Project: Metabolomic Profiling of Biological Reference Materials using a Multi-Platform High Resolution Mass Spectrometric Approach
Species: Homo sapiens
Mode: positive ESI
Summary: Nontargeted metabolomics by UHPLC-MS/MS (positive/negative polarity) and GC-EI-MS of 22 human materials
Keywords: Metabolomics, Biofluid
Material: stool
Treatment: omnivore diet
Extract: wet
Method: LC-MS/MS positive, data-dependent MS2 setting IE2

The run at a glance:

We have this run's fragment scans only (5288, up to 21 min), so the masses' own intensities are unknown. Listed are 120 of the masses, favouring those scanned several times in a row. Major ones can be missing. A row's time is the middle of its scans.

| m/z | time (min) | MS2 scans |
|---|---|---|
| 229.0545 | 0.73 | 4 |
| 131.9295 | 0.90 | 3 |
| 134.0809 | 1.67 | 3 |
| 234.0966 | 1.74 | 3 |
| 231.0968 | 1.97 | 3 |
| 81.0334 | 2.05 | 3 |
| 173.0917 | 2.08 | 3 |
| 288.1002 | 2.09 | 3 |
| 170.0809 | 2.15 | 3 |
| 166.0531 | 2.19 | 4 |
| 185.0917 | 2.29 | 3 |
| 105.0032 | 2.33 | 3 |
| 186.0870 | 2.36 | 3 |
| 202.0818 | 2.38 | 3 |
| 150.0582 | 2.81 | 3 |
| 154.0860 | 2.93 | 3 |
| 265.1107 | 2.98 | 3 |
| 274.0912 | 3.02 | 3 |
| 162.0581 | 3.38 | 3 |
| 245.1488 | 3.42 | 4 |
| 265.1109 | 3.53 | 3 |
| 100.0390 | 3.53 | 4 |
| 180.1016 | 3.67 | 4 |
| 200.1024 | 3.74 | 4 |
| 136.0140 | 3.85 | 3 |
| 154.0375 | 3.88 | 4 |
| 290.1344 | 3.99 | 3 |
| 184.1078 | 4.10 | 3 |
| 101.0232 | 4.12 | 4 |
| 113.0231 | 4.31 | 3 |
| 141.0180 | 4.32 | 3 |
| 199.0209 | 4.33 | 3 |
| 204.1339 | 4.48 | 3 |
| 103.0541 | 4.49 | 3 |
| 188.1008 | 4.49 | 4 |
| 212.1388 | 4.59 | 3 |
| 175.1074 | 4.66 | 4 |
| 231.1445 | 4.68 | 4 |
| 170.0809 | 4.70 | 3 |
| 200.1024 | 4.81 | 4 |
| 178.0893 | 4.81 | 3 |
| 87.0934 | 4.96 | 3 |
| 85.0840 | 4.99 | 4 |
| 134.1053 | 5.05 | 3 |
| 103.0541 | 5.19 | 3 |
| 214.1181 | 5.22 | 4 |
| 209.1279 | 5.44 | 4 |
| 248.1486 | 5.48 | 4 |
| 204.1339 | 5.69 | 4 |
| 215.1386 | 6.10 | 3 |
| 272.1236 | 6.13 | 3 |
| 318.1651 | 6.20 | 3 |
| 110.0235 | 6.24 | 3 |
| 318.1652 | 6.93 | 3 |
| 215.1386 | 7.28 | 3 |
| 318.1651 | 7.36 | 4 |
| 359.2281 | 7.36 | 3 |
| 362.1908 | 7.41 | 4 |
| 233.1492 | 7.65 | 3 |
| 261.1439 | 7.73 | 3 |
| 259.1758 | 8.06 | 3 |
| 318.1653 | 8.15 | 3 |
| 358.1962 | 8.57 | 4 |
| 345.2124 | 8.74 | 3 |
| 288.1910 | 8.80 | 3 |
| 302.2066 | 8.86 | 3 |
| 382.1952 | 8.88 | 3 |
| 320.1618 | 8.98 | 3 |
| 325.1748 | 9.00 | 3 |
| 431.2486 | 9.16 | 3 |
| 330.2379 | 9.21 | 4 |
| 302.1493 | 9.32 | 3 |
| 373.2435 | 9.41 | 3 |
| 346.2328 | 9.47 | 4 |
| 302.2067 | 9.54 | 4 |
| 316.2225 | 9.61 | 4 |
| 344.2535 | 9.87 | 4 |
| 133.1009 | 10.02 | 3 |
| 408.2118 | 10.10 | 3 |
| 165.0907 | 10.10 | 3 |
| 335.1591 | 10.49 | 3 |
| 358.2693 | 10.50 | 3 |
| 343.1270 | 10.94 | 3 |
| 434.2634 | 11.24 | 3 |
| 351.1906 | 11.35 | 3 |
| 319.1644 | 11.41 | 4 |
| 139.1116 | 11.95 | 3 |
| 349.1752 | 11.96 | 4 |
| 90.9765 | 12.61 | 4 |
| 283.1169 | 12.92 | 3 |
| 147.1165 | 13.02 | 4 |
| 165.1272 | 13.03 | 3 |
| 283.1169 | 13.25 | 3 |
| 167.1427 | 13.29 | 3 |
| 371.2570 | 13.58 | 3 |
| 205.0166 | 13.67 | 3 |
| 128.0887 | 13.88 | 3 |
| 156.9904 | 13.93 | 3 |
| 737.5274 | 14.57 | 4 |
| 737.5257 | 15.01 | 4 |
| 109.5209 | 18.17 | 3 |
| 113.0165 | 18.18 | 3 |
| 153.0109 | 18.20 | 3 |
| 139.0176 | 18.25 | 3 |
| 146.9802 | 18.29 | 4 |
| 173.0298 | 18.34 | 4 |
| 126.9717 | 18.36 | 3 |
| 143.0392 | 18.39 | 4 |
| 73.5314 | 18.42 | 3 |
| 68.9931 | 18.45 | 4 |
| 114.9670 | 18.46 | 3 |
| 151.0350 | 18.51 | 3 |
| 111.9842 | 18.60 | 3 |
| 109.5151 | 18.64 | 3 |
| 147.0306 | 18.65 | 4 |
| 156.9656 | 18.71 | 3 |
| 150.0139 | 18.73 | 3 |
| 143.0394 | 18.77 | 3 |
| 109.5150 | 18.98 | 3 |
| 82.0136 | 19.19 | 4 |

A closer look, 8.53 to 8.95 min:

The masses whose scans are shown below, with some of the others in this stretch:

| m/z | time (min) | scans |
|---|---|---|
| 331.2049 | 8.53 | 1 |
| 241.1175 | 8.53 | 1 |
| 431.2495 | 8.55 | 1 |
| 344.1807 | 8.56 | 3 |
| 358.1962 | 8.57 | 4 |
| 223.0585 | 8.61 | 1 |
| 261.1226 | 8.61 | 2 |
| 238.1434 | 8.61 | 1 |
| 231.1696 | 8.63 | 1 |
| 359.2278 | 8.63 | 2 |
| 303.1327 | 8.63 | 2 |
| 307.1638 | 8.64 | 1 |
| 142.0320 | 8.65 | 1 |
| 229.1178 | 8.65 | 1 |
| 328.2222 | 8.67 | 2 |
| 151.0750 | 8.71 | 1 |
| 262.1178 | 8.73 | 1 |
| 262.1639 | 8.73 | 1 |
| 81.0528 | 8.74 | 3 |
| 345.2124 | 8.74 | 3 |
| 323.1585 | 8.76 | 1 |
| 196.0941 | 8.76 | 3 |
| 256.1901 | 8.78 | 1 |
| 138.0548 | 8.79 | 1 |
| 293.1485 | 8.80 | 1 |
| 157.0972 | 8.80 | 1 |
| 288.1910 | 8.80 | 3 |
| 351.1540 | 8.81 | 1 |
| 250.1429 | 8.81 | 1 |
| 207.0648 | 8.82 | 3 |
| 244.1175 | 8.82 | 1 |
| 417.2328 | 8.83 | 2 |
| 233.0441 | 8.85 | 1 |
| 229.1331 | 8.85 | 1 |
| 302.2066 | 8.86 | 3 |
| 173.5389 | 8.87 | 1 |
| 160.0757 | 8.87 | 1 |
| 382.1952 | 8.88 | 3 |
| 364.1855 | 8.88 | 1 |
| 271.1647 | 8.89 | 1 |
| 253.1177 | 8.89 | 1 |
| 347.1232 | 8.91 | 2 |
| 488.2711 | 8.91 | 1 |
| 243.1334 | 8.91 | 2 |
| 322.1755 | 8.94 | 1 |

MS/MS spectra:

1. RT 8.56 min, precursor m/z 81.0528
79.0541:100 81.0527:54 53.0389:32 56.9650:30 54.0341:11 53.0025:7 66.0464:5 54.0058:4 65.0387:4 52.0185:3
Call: Not annotated.

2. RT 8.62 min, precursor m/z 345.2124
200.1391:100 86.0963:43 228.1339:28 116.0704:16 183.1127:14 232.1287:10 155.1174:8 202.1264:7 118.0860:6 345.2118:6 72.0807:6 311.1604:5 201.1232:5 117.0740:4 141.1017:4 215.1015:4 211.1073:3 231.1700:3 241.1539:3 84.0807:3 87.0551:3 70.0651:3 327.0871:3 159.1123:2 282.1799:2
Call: [M+H]+ of C15H28N4O5; a weak lead is Asn-Ile-Val, CCC(C)C(NC(=O)C(N)CC(N)=O)C(=O)NC(C(=O)O)C(C)C or something close to it. Confidence 0.52.
Structure candidates for C15H28N4O5 [M+H]+, most likely first: 0.29 Asn-Ile-Val, CCC(C)C(NC(=O)C(N)CC(N)=O)C(=O)NC(C(=O)O)C(C)C | 0.07 Asn-Leu-Val, CC(C)CC(NC(=O)C(N)CC(N)=O)C(=O)NC(C(=O)O)C(C)C | 0.64 none of these
Assigned peaks: 345.2118: precursor | 232.1287: C9H18N3O4+ | 228.1339: C10H18N3O3+ | 215.1015: C9H15N2O4+ | 201.1232: C9H17N2O3+ | 200.1391: C9H18N3O2+ | 183.1127: C9H15N2O2+ | 155.1174: C8H15N2O+ | 141.1017: C7H13N2O+ | 118.0860: C5H12NO2+ | 116.0704: C5H10NO2+ | 86.0963: C5H12N+ | 72.0807: C4H10N+

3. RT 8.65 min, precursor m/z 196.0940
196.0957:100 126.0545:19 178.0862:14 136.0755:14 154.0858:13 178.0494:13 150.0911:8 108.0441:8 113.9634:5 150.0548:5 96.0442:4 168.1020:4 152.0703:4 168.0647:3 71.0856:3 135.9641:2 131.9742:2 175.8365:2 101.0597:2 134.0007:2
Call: Composition C10H14NO3+; not identified further. Confidence 0.91.
Assigned peaks: 196.0957: precursor | 178.0862: C10H12NO2+ | 168.1020: C9H14NO2+ | 168.0647: C8H10NO3+ | 154.0858: C8H12NO2+ | 152.0703: C8H10NO2+ | 150.0911: C9H12NO+ | 150.0548: C8H8NO2+ | 136.0755: C8H10NO+ | 126.0545: C6H8NO2+ | 108.0441: C6H6NO+ | 101.0597: C5H9O2+ | 96.0442: C5H6NO+ | 71.0856: C5H11+

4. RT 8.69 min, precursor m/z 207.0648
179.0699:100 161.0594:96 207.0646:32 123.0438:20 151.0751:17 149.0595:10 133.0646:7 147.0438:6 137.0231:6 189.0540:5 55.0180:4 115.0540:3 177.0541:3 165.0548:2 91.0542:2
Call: Composition C11H11O4+; not identified further. Confidence 1.00.
Assigned peaks: 207.0646: precursor | 189.0540: C11H9O3+ | 179.0699: C10H11O3+ | 161.0594: C10H9O2+ | 151.0751: C9H11O2+ | 149.0595: C9H9O2+ | 147.0438: C9H7O2+ | 137.0231: C7H5O3+ | 133.0646: C9H9O+ | 123.0438: C7H7O2+

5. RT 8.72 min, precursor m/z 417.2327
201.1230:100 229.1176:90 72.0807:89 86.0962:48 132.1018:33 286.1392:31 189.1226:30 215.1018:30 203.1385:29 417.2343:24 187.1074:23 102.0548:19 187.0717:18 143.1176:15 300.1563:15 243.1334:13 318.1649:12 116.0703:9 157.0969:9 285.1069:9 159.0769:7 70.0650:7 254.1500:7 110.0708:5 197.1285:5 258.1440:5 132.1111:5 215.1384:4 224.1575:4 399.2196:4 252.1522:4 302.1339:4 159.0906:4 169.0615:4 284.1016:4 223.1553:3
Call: C18H33N4O7+; most likely C18H32N4O7 as [M+H]+. No structure assigned. Confidence 0.93.
Assigned peaks: 417.2343: precursor | 318.1649: C13H24N3O6+ | 300.1563: C15H24O6+• | 286.1392: C12H20N3O5+ | 285.1069: C12H17N2O6+ | 258.1440: C11H20N3O4+ | 254.1500: C12H20N3O3+ | 243.1334: C11H19N2O4+ | 229.1176: C10H17N2O4+ | 215.1384: C10H19N2O3+ | 215.1018: C9H15N2O4+ | 203.1385: C9H19N2O3+ | 201.1230: C9H17N2O3+ | 197.1285: C10H17N2O2+ | 189.1226: C8H17N2O3+ | 187.1074: C8H15N2O3+ | 187.0717: C7H11N2O4+ | 159.0769: C6H11N2O3+ | 157.0969: C7H13N2O2+ | 143.1176: C7H15N2O+ | 132.1018: C6H14NO2+ | 116.0703: C5H10NO2+ | 110.0708: C5H8N3+ | 102.0548: C4H8NO2+ | 86.0962: C5H12N+ | 72.0807: C4H10N+ | 70.0650: C4H8N+

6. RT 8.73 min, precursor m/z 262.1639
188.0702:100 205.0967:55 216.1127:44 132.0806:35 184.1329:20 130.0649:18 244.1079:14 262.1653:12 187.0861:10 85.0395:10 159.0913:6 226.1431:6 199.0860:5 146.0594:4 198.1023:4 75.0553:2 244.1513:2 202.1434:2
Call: Ion formula probably C12H24NO5+. This scan alone may not settle the call. Some main peaks are unassigned, so the spectrum may be mixed.

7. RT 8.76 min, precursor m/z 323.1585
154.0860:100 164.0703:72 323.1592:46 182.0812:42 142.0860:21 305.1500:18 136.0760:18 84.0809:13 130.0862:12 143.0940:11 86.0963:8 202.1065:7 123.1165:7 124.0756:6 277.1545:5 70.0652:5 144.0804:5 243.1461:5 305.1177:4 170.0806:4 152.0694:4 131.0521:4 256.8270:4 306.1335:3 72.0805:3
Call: Composition C16H23N2O5+; not identified further. Confidence 0.95.
Assigned peaks: 323.1592: precursor | 305.1500: C16H21N2O4+ | 277.1545: C15H21N2O3+ | 202.1065: C9H16NO4+ | 182.0812: C9H12NO3+ | 170.0806: C8H12NO3+ | 164.0703: C9H10NO2+ | 154.0860: C8H12NO2+ | 152.0694: C8H10NO2+ | 144.0804: C10H10N+ | 142.0860: C7H12NO2+ | 136.0760: C8H10NO+ | 130.0862: C6H12NO2+ | 124.0756: C7H10NO+ | 123.1165: C9H15+ | 86.0963: C5H12N+ | 84.0809: C5H10N+ | 70.0652: C4H8N+

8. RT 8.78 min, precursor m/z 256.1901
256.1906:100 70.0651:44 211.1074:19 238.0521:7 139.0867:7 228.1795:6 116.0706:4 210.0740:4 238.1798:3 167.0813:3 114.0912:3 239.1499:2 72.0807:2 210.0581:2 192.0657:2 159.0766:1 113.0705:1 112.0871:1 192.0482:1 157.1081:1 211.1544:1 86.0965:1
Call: C14H26NO3+; most likely C14H25NO3 as [M+H]+. No structure assigned. Confidence 0.72.
Assigned peaks: 256.1906: precursor | 238.1798: C14H24NO2+ | 116.0706: C5H10NO2+ | 114.0912: C6H12NO+ | 72.0807: C4H10N+ | 70.0651: C4H8N+

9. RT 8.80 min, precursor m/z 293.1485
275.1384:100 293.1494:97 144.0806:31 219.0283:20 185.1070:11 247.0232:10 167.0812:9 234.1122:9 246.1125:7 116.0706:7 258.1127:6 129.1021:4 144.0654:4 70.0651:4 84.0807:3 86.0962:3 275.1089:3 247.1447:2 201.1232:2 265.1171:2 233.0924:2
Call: Ion formula probably C15H21N2O4+. Confidence 0.82.
Assigned peaks: 293.1494: precursor | 275.1384: C15H19N2O3+ | 258.1127: C15H16NO3+ | 246.1125: C14H16NO3+ | 234.1122: C13H16NO3+ | 185.1070: C12H13N2+ | 167.0812: C8H11N2O2+ | 144.0806: C10H10N+ | 144.0654: C6H10NO3+ | 129.1021: C6H13N2O+ | 116.0706: C5H10NO2+

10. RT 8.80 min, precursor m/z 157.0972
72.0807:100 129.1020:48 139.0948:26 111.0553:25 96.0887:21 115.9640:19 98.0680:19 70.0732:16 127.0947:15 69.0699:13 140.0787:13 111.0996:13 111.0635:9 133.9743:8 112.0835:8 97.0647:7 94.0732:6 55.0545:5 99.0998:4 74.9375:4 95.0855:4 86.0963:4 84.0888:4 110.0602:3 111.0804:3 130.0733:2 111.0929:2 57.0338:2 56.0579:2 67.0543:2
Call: Candidate ion formulas, none certain: C7H13N2O2+, score 0.34. Mass differences fit CO to 129.1020, C2H6O to 111.0553. Fragments with one fitting formula: 129.1020 C6H13N2O+, 111.0553 C5H7N2O+, 97.0647 C6H9O+, 72.0807 C4H10N+, 69.0699 C5H9+.

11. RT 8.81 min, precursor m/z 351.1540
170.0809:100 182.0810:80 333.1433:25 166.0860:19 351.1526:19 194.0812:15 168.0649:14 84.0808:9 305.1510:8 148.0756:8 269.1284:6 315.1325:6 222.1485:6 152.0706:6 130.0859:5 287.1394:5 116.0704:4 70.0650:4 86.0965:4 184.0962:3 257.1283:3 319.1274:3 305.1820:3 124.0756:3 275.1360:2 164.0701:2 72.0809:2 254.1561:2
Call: Composition C17H23N2O6+; not identified further. Confidence 0.99.
Assigned peaks: 351.1526: precursor | 333.1433: C17H21N2O5+ | 315.1325: C17H19N2O4+ | 287.1394: C16H19N2O3+ | 269.1284: C16H17N2O2+ | 222.1485: C13H20NO2+ | 194.0812: C10H12NO3+ | 182.0810: C9H12NO3+ | 170.0809: C8H12NO3+ | 168.0649: C8H10NO3+ | 166.0860: C9H12NO2+ | 152.0706: C8H10NO2+ | 148.0756: C9H10NO+ | 130.0859: C6H12NO2+ | 116.0704: C5H10NO2+ | 84.0808: C5H10N+

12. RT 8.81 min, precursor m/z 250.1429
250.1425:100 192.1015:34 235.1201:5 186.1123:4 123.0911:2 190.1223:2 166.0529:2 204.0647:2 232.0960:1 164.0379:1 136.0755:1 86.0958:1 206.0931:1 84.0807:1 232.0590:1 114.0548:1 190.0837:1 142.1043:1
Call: Composition C14H20NO3+; not identified further. Confidence 0.99.
Assigned peaks: 250.1425: precursor | 235.1201: C13H17NO3+• | 192.1015: C11H14NO2+ | 190.1223: C12H16NO+ | 186.1123: C9H16NO3+

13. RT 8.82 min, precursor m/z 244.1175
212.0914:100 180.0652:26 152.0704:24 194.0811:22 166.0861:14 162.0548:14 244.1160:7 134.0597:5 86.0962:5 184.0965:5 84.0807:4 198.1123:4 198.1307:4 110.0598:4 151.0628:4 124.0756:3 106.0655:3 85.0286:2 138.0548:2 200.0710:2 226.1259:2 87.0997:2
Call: C11H18NO5+; most likely C11H17NO5 as [M+H]+. No structure assigned. Confidence 0.89.
Assigned peaks: 244.1160: precursor | 212.0914: C10H14NO4+ | 198.1123: C10H16NO3+ | 194.0811: C10H12NO3+ | 184.0965: C9H14NO3+ | 180.0652: C9H10NO3+ | 166.0861: C9H12NO2+ | 162.0548: C9H8NO2+ | 152.0704: C8H10NO2+ | 134.0597: C8H8NO+ | 86.0962: C5H12N+ | 84.0807: C5H10N+

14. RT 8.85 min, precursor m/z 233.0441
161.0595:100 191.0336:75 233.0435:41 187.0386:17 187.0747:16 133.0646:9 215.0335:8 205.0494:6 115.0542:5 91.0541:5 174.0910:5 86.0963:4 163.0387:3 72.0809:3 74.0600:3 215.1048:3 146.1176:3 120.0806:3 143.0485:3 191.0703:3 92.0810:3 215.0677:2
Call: Composition C12H9O5+; not identified further. Confidence 0.99.
Assigned peaks: 233.0435: precursor | 215.0335: C12H7O4+ | 205.0494: C11H9O4+ | 191.0336: C10H7O4+ | 187.0386: C11H7O3+ | 161.0595: C10H9O2+ | 133.0646: C9H9O+ | 115.0542: C9H7+

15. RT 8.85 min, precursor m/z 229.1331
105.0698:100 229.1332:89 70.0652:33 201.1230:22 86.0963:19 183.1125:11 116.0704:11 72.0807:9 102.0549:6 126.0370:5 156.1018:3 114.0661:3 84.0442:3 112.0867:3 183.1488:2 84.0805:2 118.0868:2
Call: Composition C14H17N2O+; not identified further. This ion alone may not settle the call. Confidence 0.97.
Assigned peaks: 229.1332: precursor | 105.0698: C8H9+ | 86.0963: C5H12N+ | 72.0807: C4H10N+ | 70.0652: C4H8N+

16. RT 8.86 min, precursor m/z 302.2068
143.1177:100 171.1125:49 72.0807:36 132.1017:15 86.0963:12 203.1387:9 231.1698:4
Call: C14H28N3O4+; most likely C14H27N3O4 as [M+H]+. No structure assigned. Confidence 0.98.
Structure candidates for C14H27N3O4 [M+H]+, most likely first: 0.18 Ala-Val-Ile, CCC(C)C(NC(=O)C(NC(=O)C(C)N)C(C)C)C(=O)O | 0.12 Ala-Val-Leu, CC(C)CC(NC(=O)C(NC(=O)C(C)N)C(C)C)C(=O)O | 0.70 none of these
Assigned peaks: 203.1387: C9H19N2O3+ | 171.1125: C8H15N2O2+ | 143.1177: C7H15N2O+ | 132.1017: C6H14NO2+ | 86.0963: C5H12N+ | 72.0807: C4H10N+

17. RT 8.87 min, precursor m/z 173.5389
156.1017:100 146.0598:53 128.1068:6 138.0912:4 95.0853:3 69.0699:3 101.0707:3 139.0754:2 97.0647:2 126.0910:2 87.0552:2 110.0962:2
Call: Not annotated.

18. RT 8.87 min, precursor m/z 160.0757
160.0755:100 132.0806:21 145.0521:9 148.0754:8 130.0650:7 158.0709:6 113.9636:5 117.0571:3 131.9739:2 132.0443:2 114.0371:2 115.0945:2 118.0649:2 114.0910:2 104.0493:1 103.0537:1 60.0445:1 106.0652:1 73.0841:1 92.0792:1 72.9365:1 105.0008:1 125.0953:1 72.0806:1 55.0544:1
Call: Composition C10H10NO+; not identified further. Confidence 1.00. Likely class: Indoles and derivatives.
Structure candidates for C10H11NO2 [M+H-H2O]+, most likely first: 0.20 (4-methoxy-1H-indol-3-yl)methanol, COc1cccc2[nH]cc(CO)c12 | 0.80 none of these
Assigned peaks: 145.0521: C9H7NO+• | 132.0806: C9H10N+ | 132.0443: C8H6NO+ | 130.0650: C9H8N+ | 118.0649: C8H8N+ | 117.0571: C8H7N+• | 106.0652: C7H8N+ | 104.0493: C7H6N+ | 103.0537: C8H7+ | 60.0445: C2H6NO+

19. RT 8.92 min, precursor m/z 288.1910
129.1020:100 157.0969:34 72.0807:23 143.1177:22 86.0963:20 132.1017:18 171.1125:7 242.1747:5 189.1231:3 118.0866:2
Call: C13H26N3O4+; most likely C13H25N3O4 as [M+H]+. No structure assigned. Confidence 0.99. Likely class: Carboxylic acids and derivatives.
Structure candidates for C13H25N3O4 [M+H]+, most likely first: 0.32 Gly-Val-Leu, CC(C)CC(NC(=O)C(NC(=O)CN)C(C)C)C(=O)O | 0.07 Gly-Val-Ile, CCC(C)C(NC(=O)C(NC(=O)CN)C(C)C)C(=O)O | 0.61 none of these
Assigned peaks: 171.1125: C8H15N2O2+ | 157.0969: C7H13N2O2+ | 143.1177: C7H15N2O+ | 132.1017: C6H14NO2+ | 129.1020: C6H13N2O+ | 86.0963: C5H12N+ | 72.0807: C4H10N+

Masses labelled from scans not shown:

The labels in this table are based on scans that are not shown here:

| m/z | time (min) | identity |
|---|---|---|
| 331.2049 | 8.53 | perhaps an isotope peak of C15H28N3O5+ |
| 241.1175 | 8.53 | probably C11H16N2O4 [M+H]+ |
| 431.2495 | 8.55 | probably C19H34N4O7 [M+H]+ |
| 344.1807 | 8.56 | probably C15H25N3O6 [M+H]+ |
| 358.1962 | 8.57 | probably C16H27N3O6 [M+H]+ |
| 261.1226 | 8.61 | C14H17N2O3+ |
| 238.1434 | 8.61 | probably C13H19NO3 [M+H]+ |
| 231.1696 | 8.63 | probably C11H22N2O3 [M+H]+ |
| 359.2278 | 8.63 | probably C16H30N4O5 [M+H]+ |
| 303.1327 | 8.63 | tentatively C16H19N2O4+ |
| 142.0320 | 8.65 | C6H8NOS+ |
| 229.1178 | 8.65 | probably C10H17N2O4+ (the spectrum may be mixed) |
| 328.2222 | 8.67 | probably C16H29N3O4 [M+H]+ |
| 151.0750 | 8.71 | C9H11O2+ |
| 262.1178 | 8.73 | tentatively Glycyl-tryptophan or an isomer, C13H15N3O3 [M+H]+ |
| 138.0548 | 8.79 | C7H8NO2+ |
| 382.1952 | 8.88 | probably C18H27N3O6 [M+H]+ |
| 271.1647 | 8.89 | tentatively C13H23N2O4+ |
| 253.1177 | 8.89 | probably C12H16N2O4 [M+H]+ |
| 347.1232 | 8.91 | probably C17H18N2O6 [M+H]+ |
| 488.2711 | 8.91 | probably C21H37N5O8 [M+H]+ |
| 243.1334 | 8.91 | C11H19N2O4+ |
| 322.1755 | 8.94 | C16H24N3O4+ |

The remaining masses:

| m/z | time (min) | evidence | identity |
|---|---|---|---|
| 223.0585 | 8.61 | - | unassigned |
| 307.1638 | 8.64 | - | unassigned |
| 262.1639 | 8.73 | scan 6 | tentatively C12H24NO5+ (the spectrum may be mixed) |
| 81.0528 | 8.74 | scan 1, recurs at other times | unassigned (perhaps background, or a peak's tail) |
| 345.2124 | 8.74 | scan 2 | tentatively Asn-Ile-Val or an isomer, C15H28N4O5 [M+H]+ |
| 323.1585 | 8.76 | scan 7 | C16H23N2O5+ |
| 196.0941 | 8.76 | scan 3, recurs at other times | C10H14NO3+ (perhaps background, or a peak's tail) |
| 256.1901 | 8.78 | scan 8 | probably C14H25NO3 [M+H]+ |
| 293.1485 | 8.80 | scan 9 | tentatively C15H21N2O4+ |
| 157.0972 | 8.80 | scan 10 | unassigned |
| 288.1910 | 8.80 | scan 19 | probably C13H25N3O4 [M+H]+ |
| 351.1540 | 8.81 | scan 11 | C17H23N2O6+ |
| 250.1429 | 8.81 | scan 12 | C14H20NO3+ |
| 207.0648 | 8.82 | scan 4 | C11H11O4+ |
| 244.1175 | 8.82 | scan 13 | probably C11H17NO5 [M+H]+ |
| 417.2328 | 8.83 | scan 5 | probably C18H32N4O7 [M+H]+ |
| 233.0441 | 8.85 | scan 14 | C12H9O5+ |
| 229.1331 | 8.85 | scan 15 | probably C14H17N2O+ |
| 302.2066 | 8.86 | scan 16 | probably C14H27N3O4 [M+H]+ |
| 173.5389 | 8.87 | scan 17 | unassigned |
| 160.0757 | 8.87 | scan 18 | C10H10NO+ |
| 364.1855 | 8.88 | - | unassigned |